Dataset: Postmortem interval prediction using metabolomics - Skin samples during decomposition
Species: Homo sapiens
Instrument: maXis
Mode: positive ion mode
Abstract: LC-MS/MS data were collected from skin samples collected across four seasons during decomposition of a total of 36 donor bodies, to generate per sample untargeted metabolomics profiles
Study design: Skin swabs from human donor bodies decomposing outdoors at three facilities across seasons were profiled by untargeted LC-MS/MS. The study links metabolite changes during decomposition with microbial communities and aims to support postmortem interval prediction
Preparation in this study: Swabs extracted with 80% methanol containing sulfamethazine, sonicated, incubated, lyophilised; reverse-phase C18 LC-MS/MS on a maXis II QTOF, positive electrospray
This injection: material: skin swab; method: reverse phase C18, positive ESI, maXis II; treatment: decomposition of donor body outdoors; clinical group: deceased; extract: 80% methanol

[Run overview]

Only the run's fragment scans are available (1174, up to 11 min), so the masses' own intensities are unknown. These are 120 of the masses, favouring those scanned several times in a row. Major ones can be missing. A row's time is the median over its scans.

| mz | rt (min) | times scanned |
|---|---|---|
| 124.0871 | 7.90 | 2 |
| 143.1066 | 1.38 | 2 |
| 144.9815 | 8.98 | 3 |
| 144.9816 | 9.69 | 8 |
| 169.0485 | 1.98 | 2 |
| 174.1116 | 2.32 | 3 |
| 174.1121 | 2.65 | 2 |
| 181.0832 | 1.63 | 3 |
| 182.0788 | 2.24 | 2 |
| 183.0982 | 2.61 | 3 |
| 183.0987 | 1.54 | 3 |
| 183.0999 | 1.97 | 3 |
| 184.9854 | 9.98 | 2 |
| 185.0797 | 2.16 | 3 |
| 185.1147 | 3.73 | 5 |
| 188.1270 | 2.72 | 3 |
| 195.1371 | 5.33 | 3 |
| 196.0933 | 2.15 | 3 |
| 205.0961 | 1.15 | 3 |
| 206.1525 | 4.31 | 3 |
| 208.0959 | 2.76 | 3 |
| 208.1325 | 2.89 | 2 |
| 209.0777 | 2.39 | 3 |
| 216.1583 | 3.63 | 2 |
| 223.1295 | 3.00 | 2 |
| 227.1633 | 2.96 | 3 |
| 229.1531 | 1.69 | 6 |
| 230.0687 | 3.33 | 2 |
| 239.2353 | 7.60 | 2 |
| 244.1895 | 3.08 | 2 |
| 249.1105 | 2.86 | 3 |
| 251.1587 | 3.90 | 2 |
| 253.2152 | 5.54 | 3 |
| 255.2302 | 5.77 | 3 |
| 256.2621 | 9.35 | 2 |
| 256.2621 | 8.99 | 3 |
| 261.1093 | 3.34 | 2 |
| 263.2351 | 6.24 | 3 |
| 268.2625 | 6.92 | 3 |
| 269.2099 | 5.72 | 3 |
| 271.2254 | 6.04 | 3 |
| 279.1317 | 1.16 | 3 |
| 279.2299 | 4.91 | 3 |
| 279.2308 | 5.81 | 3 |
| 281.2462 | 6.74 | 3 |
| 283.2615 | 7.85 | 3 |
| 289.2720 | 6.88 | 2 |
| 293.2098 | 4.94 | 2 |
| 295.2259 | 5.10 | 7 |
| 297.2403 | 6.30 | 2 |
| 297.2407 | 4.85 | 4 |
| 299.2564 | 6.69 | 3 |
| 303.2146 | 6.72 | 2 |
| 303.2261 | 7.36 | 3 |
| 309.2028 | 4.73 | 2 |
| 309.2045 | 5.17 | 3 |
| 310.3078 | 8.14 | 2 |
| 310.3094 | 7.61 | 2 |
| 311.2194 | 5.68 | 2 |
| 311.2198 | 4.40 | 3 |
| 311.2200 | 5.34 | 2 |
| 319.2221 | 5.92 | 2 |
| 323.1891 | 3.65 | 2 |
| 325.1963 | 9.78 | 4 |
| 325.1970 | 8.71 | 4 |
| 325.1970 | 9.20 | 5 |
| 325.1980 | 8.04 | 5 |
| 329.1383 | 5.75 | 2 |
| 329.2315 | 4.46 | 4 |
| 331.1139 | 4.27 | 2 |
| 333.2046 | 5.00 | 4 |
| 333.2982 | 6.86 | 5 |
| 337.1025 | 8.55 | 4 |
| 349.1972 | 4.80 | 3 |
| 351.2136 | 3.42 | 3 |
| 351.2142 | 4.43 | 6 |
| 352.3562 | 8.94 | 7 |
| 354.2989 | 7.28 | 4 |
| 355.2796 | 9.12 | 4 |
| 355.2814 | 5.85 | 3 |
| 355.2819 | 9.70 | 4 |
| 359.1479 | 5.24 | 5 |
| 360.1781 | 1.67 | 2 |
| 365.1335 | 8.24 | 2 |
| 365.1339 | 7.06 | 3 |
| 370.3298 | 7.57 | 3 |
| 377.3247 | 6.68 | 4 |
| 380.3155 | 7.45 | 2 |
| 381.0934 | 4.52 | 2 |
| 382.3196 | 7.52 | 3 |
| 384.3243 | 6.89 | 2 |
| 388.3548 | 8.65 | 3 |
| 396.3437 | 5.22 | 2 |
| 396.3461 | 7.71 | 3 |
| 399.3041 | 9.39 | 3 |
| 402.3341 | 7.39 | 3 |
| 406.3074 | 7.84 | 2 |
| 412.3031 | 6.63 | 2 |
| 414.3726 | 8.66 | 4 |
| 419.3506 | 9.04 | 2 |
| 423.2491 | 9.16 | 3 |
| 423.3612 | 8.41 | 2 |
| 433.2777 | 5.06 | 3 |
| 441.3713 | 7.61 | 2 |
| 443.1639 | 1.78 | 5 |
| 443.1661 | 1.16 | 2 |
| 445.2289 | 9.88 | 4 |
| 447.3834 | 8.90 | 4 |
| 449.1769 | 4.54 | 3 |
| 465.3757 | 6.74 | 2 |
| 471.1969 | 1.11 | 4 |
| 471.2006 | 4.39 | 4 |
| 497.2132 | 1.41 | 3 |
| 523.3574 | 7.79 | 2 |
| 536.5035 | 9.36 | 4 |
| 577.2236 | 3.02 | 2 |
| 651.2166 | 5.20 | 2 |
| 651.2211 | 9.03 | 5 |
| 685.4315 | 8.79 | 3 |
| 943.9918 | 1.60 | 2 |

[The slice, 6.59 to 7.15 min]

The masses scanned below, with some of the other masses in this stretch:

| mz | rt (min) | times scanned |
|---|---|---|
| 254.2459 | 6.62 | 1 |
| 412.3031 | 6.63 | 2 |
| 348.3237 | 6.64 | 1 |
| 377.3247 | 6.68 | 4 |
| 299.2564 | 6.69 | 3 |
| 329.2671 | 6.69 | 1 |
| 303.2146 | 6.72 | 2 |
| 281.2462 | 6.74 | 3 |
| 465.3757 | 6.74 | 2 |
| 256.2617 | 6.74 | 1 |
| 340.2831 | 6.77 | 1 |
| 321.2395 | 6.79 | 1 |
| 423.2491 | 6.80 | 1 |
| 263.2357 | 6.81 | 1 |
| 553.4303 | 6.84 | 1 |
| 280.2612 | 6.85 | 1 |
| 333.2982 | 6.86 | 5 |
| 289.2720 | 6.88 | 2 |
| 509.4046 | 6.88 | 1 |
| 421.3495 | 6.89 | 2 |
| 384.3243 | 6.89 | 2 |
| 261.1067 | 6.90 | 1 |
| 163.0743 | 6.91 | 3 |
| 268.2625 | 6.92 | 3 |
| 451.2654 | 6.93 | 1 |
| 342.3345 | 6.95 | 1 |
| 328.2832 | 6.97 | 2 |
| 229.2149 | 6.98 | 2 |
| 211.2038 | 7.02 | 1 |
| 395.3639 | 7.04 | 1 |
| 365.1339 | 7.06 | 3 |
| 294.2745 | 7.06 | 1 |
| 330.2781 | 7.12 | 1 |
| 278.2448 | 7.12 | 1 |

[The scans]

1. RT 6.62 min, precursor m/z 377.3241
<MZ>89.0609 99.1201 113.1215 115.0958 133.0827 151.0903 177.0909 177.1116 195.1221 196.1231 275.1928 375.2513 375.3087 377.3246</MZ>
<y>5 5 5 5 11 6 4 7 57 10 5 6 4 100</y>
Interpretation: Ion C21H45O5+, likely [M+H]+ of C21H44O5; structure open. Estimated probability 0.86. Class: Organooxygen compounds.
Peaks:
- 195.1221 C8H19O5+
- 377.3246 precursor
Candidates for C21H44O5 [M+H]+, with the chance of each:
- 2-[2-[2-(2-tridecoxyethoxy)ethoxy]ethoxy]ethanol, CCCCCCCCCCCCCOCCOCCOCCOCCO (38%)
- 1-[2-[2-[2-(2-pentoxyethoxy)ethoxy]ethoxy]ethoxy]octane, CCCCCCCCOCCOCCOCCOCCOCCCCC (6%)
- 1-[2-[2-[2-(2-hexoxyethoxy)ethoxy]ethoxy]ethoxy]heptane, CCCCCCCOCCOCCOCCOCCOCCCCCC (5%)
- 2-[2-[2-(2-tridecan-7-yloxyethoxy)ethoxy]ethoxy]ethanol, CCCCCCC(CCCCCC)OCCOCCOCCOCCO (4%)
- 2-[2-[2-(2-tridecan-6-yloxyethoxy)ethoxy]ethoxy]ethanol, CCCCCCCC(CCCCC)OCCOCCOCCOCCO (4%)
- other (43%)

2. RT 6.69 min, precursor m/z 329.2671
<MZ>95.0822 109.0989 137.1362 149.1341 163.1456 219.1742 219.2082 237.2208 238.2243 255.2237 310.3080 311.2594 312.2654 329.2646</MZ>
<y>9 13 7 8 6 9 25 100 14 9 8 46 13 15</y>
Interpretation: Ion C19H37O4+, likely [M+H]+ of C19H36O4; structure open. This scan alone may not settle the call. Estimated probability 0.77.
Peaks:
- 149.1341 C11H17+
- 237.2208 C16H29O+ (C3H8O3 lost)
- 311.2594 C19H35O3+ (H2O lost)

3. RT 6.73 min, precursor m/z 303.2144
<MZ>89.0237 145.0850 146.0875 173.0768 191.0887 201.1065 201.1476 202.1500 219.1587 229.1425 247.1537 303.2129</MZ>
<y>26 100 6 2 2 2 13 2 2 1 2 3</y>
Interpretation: Likely dibutyl 2-butoxybutanedioate, CCCCOC(=O)CC(OCCCC)C(=O)OCCCC (C16H30O5, [M+H]+). Estimated probability 0.72.
Peaks:
- 89.0237 C3H5O3+
- 145.0850 C7H13O3+
- 201.1476 C11H21O3+
Candidates for C16H30O5 [M+H]+, with the chance of each:
- dibutyl 2-butoxybutanedioate, CCCCOC(=O)CC(OCCCC)C(=O)OCCCC (72%)
- bis(2-methylpropyl) 2-(2-methylpropoxy)butanedioate, CC(C)COC(=O)CC(OCC(C)C)C(=O)OCC(C)C (3%)
- other (25%)

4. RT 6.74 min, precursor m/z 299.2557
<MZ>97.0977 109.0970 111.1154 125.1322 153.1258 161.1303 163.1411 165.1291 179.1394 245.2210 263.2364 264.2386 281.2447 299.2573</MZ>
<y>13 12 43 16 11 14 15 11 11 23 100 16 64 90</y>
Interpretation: The ion is C18H35O3+. This scan alone may not settle the call. Estimated probability 0.96.
Peaks:
- 111.1154 C8H15+
- 125.1322 C9H17+
- 153.1258 C10H17O+
- 263.2364 C18H31O+ (2 H2O lost)
- 281.2447 C18H33O2+ (H2O lost)
- 299.2573 precursor
Candidates, with the chance of each:
- FA 18:1+1O, CCCCCCCCC1OC1CCCCCCCC(=O)O as [M+H]+ (18%)
- 9,10-Dihydroxystearic acid, CCCCCCCCC(O)C(O)CCCCCCCC(=O)O as [M+H-H2O]+ (3%)
- other (79%)

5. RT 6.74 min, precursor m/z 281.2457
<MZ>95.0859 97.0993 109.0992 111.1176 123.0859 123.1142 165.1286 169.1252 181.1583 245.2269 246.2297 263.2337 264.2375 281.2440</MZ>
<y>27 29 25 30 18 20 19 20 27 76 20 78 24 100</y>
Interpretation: Precursor loses 2 H2O to 245.2269. Small ions: 111.1176 C8H15+.

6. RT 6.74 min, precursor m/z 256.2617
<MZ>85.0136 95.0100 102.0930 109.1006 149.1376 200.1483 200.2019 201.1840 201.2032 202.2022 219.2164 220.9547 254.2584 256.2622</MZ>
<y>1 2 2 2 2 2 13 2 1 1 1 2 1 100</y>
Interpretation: Ion C16H34NO+, likely [M+H]+ of C16H33NO; structure open. Estimated probability 0.86.
Peaks:
- 102.0930 C5H12NO+
- 109.1006 C8H13+
- 200.2019 C12H26NO+ (C4H8 lost)
- 256.2622 precursor
Candidates for C16H33NO [M+H]+, with the chance of each:
- N-butyldodecanamide, CCCCCCCCCCCC(=O)NCCCC (17%)
- other (83%)

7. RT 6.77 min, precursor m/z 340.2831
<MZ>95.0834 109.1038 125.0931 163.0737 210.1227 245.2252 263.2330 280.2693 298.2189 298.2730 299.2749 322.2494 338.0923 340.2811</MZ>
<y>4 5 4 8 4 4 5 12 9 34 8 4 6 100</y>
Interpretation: Ion formula probably C20H38NO3+.

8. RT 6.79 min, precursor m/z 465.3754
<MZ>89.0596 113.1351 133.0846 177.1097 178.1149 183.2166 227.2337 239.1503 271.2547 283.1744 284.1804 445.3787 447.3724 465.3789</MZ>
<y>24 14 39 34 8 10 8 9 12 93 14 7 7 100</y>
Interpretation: Ion formula probably C25H53O7+. This scan alone may not settle the call. Estimated probability 0.79.
Peaks:
- 239.1503 C10H23O6+
- 283.1744 C12H27O7+
- 447.3724 C25H51O6+ (H2O lost)
- 465.3789 precursor
Candidates for C25H52O7 [M+H]+, with the chance of each:
- CCCCCCCCCCCCCOCCOCCOCCOCCOCCOCCO (23%)
- CCCCCCCC(CCCCC)OCCOCCOCCOCCOCCOCCO (6%)
- CC(C)CCCCCCCCCCOCCOCCOCCOCCOCCOCCO (5%)
- CCCCCCCCC(CCCC)OCCOCCOCCOCCOCCOCCO (4%)
- CCCCCCC(CCCCC)COCCOCCOCCOCCOCCOCCO (3%)
- other (59%)

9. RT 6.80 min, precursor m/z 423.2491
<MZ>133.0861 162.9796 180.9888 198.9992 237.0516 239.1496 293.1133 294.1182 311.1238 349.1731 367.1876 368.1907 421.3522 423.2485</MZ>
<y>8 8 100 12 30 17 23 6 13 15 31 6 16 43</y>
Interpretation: Likely dibutyl 2-dibutoxyphosphorylbutanedioate, CCCCOC(=O)CC(C(=O)OCCCC)P(=O)(OCCCC)OCCCC (C20H39O7P, [M+H]+). Estimated probability 0.75.
Peaks:
- 133.0861 C6H13O3+
- 162.9796 C4H4O5P+
- 180.9888 C4H6O6P+
- 198.9992 C4H8O7P+
- 237.0516 C8H14O6P+
- 293.1133 C12H22O6P+
- 311.1238 C12H24O7P+
- 367.1876 C16H32O7P+ (C4H8 lost)
- 423.2485 precursor
Candidates for C20H39O7P [M+H]+, with the chance of each:
- dibutyl 2-dibutoxyphosphorylbutanedioate, CCCCOC(=O)CC(C(=O)OCCCC)P(=O)(OCCCC)OCCCC (75%)
- other (25%)

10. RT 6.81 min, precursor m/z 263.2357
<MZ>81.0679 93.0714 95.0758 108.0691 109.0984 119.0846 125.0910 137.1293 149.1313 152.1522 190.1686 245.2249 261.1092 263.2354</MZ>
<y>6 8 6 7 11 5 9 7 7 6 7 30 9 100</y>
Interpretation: Ion C18H31O+, likely [M+H]+ of C18H30O; structure open.

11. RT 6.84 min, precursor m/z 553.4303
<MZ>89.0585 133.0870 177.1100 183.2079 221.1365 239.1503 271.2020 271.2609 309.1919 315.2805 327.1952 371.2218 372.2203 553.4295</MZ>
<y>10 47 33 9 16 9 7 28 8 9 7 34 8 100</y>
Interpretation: Ion formula probably C29H61O9+.

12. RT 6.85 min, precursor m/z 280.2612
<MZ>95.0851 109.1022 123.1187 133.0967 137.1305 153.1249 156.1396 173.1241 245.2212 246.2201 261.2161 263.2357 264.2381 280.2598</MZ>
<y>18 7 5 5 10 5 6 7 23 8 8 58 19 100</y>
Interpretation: Elutes with scan 10, and together they fit one molecule, C18H30O, as [M+H]+ there and [M+NH4]+ here. From this scan alone: Precursor loses NH3 to 263.2357.

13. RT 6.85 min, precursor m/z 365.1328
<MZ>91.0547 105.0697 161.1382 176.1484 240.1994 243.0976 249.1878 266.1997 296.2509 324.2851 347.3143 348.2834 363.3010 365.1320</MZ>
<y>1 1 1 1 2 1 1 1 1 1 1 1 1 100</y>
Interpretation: Ion formula probably C20H22NaO5+. Another ion of the same compound would help confirm this.

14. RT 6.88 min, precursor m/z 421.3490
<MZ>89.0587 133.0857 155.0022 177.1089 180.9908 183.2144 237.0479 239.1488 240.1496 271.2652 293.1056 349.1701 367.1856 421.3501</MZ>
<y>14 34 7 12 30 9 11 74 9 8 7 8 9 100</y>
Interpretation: Ion C23H49O6+, likely [M+H]+ of C23H48O6; structure open. This scan alone may not settle the call. Estimated probability 0.90.
Peaks:
- 239.1488 C10H23O6+
- 271.2652 C17H35O2+
- 421.3501 precursor
Candidates for C23H48O6 [M+H]+, with the chance of each:
- 2-[2-[2-[2-(2-tridecoxyethoxy)ethoxy]ethoxy]ethoxy]ethanol, CCCCCCCCCCCCCOCCOCCOCCOCCOCCO (31%)
- CC(C)CCCCCCCCCCOCCOCCOCCOCCOCCO (3%)
- CCCCCCCCC(CCCC)OCCOCCOCCOCCOCCO (3%)
- CCCCCCCOCCOCCOCCOCCOCCOCCCCCC (3%)
- other (60%)

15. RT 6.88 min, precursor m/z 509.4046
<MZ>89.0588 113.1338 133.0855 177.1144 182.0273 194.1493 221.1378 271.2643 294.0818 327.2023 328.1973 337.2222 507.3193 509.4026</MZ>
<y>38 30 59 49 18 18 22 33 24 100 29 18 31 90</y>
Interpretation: Ion formula probably C27H57O8+. This scan alone may not settle the call.

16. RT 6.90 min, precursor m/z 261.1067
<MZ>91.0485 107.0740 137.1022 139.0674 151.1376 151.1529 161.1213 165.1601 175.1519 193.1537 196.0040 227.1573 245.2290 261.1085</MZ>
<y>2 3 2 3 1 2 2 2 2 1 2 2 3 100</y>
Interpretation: The ion is C13H18NaO4+. Another ion of the same compound would help confirm this.

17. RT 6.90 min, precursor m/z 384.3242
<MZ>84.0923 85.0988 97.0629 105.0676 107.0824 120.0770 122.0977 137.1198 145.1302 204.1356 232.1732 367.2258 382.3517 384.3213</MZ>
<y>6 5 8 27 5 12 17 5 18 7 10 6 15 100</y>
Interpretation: Small ions: 122.0977 C8H12N+.

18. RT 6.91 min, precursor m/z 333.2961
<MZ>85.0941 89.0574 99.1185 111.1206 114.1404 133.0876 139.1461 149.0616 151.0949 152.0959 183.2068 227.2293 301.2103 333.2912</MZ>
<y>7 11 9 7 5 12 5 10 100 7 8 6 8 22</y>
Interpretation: Ion formula probably C19H41O4+. Estimated probability 0.58.
Peaks:
- 99.1185 C7H15+
- 151.0949 C6H15O4+
Candidates for C19H40O4 [M+H]+, with the chance of each:
- 2-[2-(2-tridecoxyethoxy)ethoxy]ethanol, CCCCCCCCCCCCCOCCOCCOCCO (44%)
- other (56%)

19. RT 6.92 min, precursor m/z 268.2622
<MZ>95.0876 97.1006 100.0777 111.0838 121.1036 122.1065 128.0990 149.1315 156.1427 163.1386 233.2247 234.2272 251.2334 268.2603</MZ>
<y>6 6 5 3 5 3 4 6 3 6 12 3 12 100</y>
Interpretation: Precursor loses H2O + NH3 to 233.2247. Small ions: 97.1006 C7H13+.

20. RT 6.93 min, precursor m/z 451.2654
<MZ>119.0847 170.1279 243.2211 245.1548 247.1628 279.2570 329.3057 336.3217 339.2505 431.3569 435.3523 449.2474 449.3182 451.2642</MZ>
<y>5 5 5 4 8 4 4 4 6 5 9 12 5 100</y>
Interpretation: No confident match or formula.

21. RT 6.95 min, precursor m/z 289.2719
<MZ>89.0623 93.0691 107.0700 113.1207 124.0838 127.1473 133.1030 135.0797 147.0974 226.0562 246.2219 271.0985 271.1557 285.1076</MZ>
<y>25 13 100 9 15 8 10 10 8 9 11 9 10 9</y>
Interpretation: Ion C17H37O3+, likely [M+H]+ of C17H36O3; structure open. This scan alone may not settle the call. Estimated probability 0.89.
Peaks:
- 93.0691 C7H9+
- 107.0700 C4H11O3+
- 127.1473 C9H19+
Candidates for C17H36O3 [M+H]+, with the chance of each:
- 2-(2-tridecoxyethoxy)ethanol, CCCCCCCCCCCCCOCCOCCO (10%)
- other (90%)

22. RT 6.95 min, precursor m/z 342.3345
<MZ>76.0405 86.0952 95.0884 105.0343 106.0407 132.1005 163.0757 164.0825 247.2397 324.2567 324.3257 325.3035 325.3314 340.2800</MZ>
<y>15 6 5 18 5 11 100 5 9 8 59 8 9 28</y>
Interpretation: Ion formula probably C21H44NO2+.

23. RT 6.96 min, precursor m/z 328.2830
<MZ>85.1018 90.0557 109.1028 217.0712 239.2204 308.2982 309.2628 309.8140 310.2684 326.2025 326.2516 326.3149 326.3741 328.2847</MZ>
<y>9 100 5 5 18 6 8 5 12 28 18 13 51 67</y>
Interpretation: Ion C19H38NO3+, likely [M+H]+ of C19H37NO3; structure open.

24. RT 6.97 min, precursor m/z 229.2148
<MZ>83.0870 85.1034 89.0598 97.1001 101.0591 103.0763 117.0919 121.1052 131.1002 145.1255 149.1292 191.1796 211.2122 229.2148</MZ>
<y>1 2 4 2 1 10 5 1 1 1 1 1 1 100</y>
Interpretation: Probably FA 14:0, C14H28O2, as [M+H]+. Estimated probability 0.74.
Peaks:
- 83.0870 C6H11+
- 97.1001 C7H13+
- 101.0591 C5H9O2+
- 103.0763 C5H11O2+
- 117.0919 C6H13O2+
- 229.2148 precursor

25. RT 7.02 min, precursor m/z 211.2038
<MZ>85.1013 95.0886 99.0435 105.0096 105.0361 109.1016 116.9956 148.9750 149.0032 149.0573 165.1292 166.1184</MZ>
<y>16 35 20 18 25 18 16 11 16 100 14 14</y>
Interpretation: The ion is C14H27O+. This scan alone may not settle the call. Some main peaks are unassigned, so the spectrum may be mixed.

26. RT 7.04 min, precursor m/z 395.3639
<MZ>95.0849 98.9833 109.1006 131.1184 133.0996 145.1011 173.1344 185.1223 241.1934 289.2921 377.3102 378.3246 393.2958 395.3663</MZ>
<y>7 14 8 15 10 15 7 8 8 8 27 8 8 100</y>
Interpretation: Ion formula probably C29H47+. This scan alone may not settle the call.

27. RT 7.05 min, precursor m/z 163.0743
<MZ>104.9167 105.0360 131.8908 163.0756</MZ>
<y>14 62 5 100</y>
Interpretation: The ion is C10H11O2+. This scan alone may not settle the call.

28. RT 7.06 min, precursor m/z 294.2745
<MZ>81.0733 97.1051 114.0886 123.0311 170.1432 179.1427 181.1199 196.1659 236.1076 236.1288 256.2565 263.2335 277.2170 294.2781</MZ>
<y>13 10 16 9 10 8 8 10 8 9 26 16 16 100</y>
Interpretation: Precursor loses CH5N to 263.2335.

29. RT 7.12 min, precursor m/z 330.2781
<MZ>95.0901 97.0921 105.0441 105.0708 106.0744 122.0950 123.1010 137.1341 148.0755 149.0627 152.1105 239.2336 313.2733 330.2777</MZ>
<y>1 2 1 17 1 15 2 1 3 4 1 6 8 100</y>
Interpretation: Ion C22H36NO+, likely [M+H]+ of C22H35NO; structure open. Estimated probability 0.80.
Peaks:
- 105.0708 C8H9+
- 122.0950 C8H12N+
- 137.1341 C10H17+
- 148.0755 C9H10NO+
- 330.2777 precursor

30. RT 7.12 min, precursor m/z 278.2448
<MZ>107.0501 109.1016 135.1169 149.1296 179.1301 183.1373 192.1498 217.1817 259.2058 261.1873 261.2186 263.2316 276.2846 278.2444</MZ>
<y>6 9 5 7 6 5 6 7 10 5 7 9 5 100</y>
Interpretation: Precursor loses NH3 to 261.2186.

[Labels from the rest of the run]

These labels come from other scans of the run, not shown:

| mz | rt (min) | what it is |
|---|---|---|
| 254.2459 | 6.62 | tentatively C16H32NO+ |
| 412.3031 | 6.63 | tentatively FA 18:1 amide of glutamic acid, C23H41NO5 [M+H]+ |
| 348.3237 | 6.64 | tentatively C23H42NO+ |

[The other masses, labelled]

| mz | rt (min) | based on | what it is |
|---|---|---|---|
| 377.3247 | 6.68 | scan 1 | probably C21H44O5 [M+H]+, in a PEG-type series, so probably a contaminant |
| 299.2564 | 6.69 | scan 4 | probably C18H35O3+ |
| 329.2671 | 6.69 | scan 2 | probably C19H36O4 [M+H]+ |
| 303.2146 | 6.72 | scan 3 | likely dibutyl 2-butoxybutanedioate, C16H30O5 [M+H]+, usually a lab contaminant |
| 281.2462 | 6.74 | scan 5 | unknown |
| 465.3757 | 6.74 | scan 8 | tentatively C25H53O7+, in a PEG-type series, so probably a contaminant |
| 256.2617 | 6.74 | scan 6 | probably C16H33NO [M+H]+ |
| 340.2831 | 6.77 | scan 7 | tentatively C20H38NO3+ |
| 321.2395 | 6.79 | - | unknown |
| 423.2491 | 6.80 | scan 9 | likely dibutyl 2-dibutoxyphosphorylbutanedioate, C20H39O7P [M+H]+, usually a lab contaminant |
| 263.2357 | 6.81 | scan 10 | probably C18H30O [M+H]+ |
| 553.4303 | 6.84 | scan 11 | tentatively C29H61O9+, in a PEG-type series, so probably a contaminant |
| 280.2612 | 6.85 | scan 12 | unknown |
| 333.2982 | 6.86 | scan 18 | tentatively C19H41O4+, in a PEG-type series, so probably a contaminant |
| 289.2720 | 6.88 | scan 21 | probably C17H36O3 [M+H]+, in a PEG-type series, so probably a contaminant |
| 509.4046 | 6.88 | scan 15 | tentatively C27H57O8+, in a PEG-type series, so probably a contaminant |
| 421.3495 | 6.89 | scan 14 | probably C23H48O6 [M+H]+, in a PEG-type series, so probably a contaminant |
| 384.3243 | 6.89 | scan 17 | unknown |
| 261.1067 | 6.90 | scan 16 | probably C13H18NaO4+ |
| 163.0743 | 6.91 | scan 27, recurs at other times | probably C10H11O2+ (perhaps background, or a peak's tail) |
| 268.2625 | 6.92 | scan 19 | unknown |
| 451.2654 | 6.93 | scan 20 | unknown |
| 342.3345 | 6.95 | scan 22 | tentatively C21H44NO2+ |
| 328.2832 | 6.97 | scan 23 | probably C19H37NO3 [M+H]+ |
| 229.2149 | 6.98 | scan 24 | likely FA 14:0, C14H28O2 [M+H]+ |
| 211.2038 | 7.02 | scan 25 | probably C14H27O+ (the spectrum may be mixed) |
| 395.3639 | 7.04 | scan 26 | tentatively C29H47+ |
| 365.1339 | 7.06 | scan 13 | tentatively C20H22NaO5+ |
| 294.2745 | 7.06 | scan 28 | unknown |
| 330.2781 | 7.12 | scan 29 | probably C22H35NO [M+H]+ |
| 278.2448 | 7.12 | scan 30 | unknown |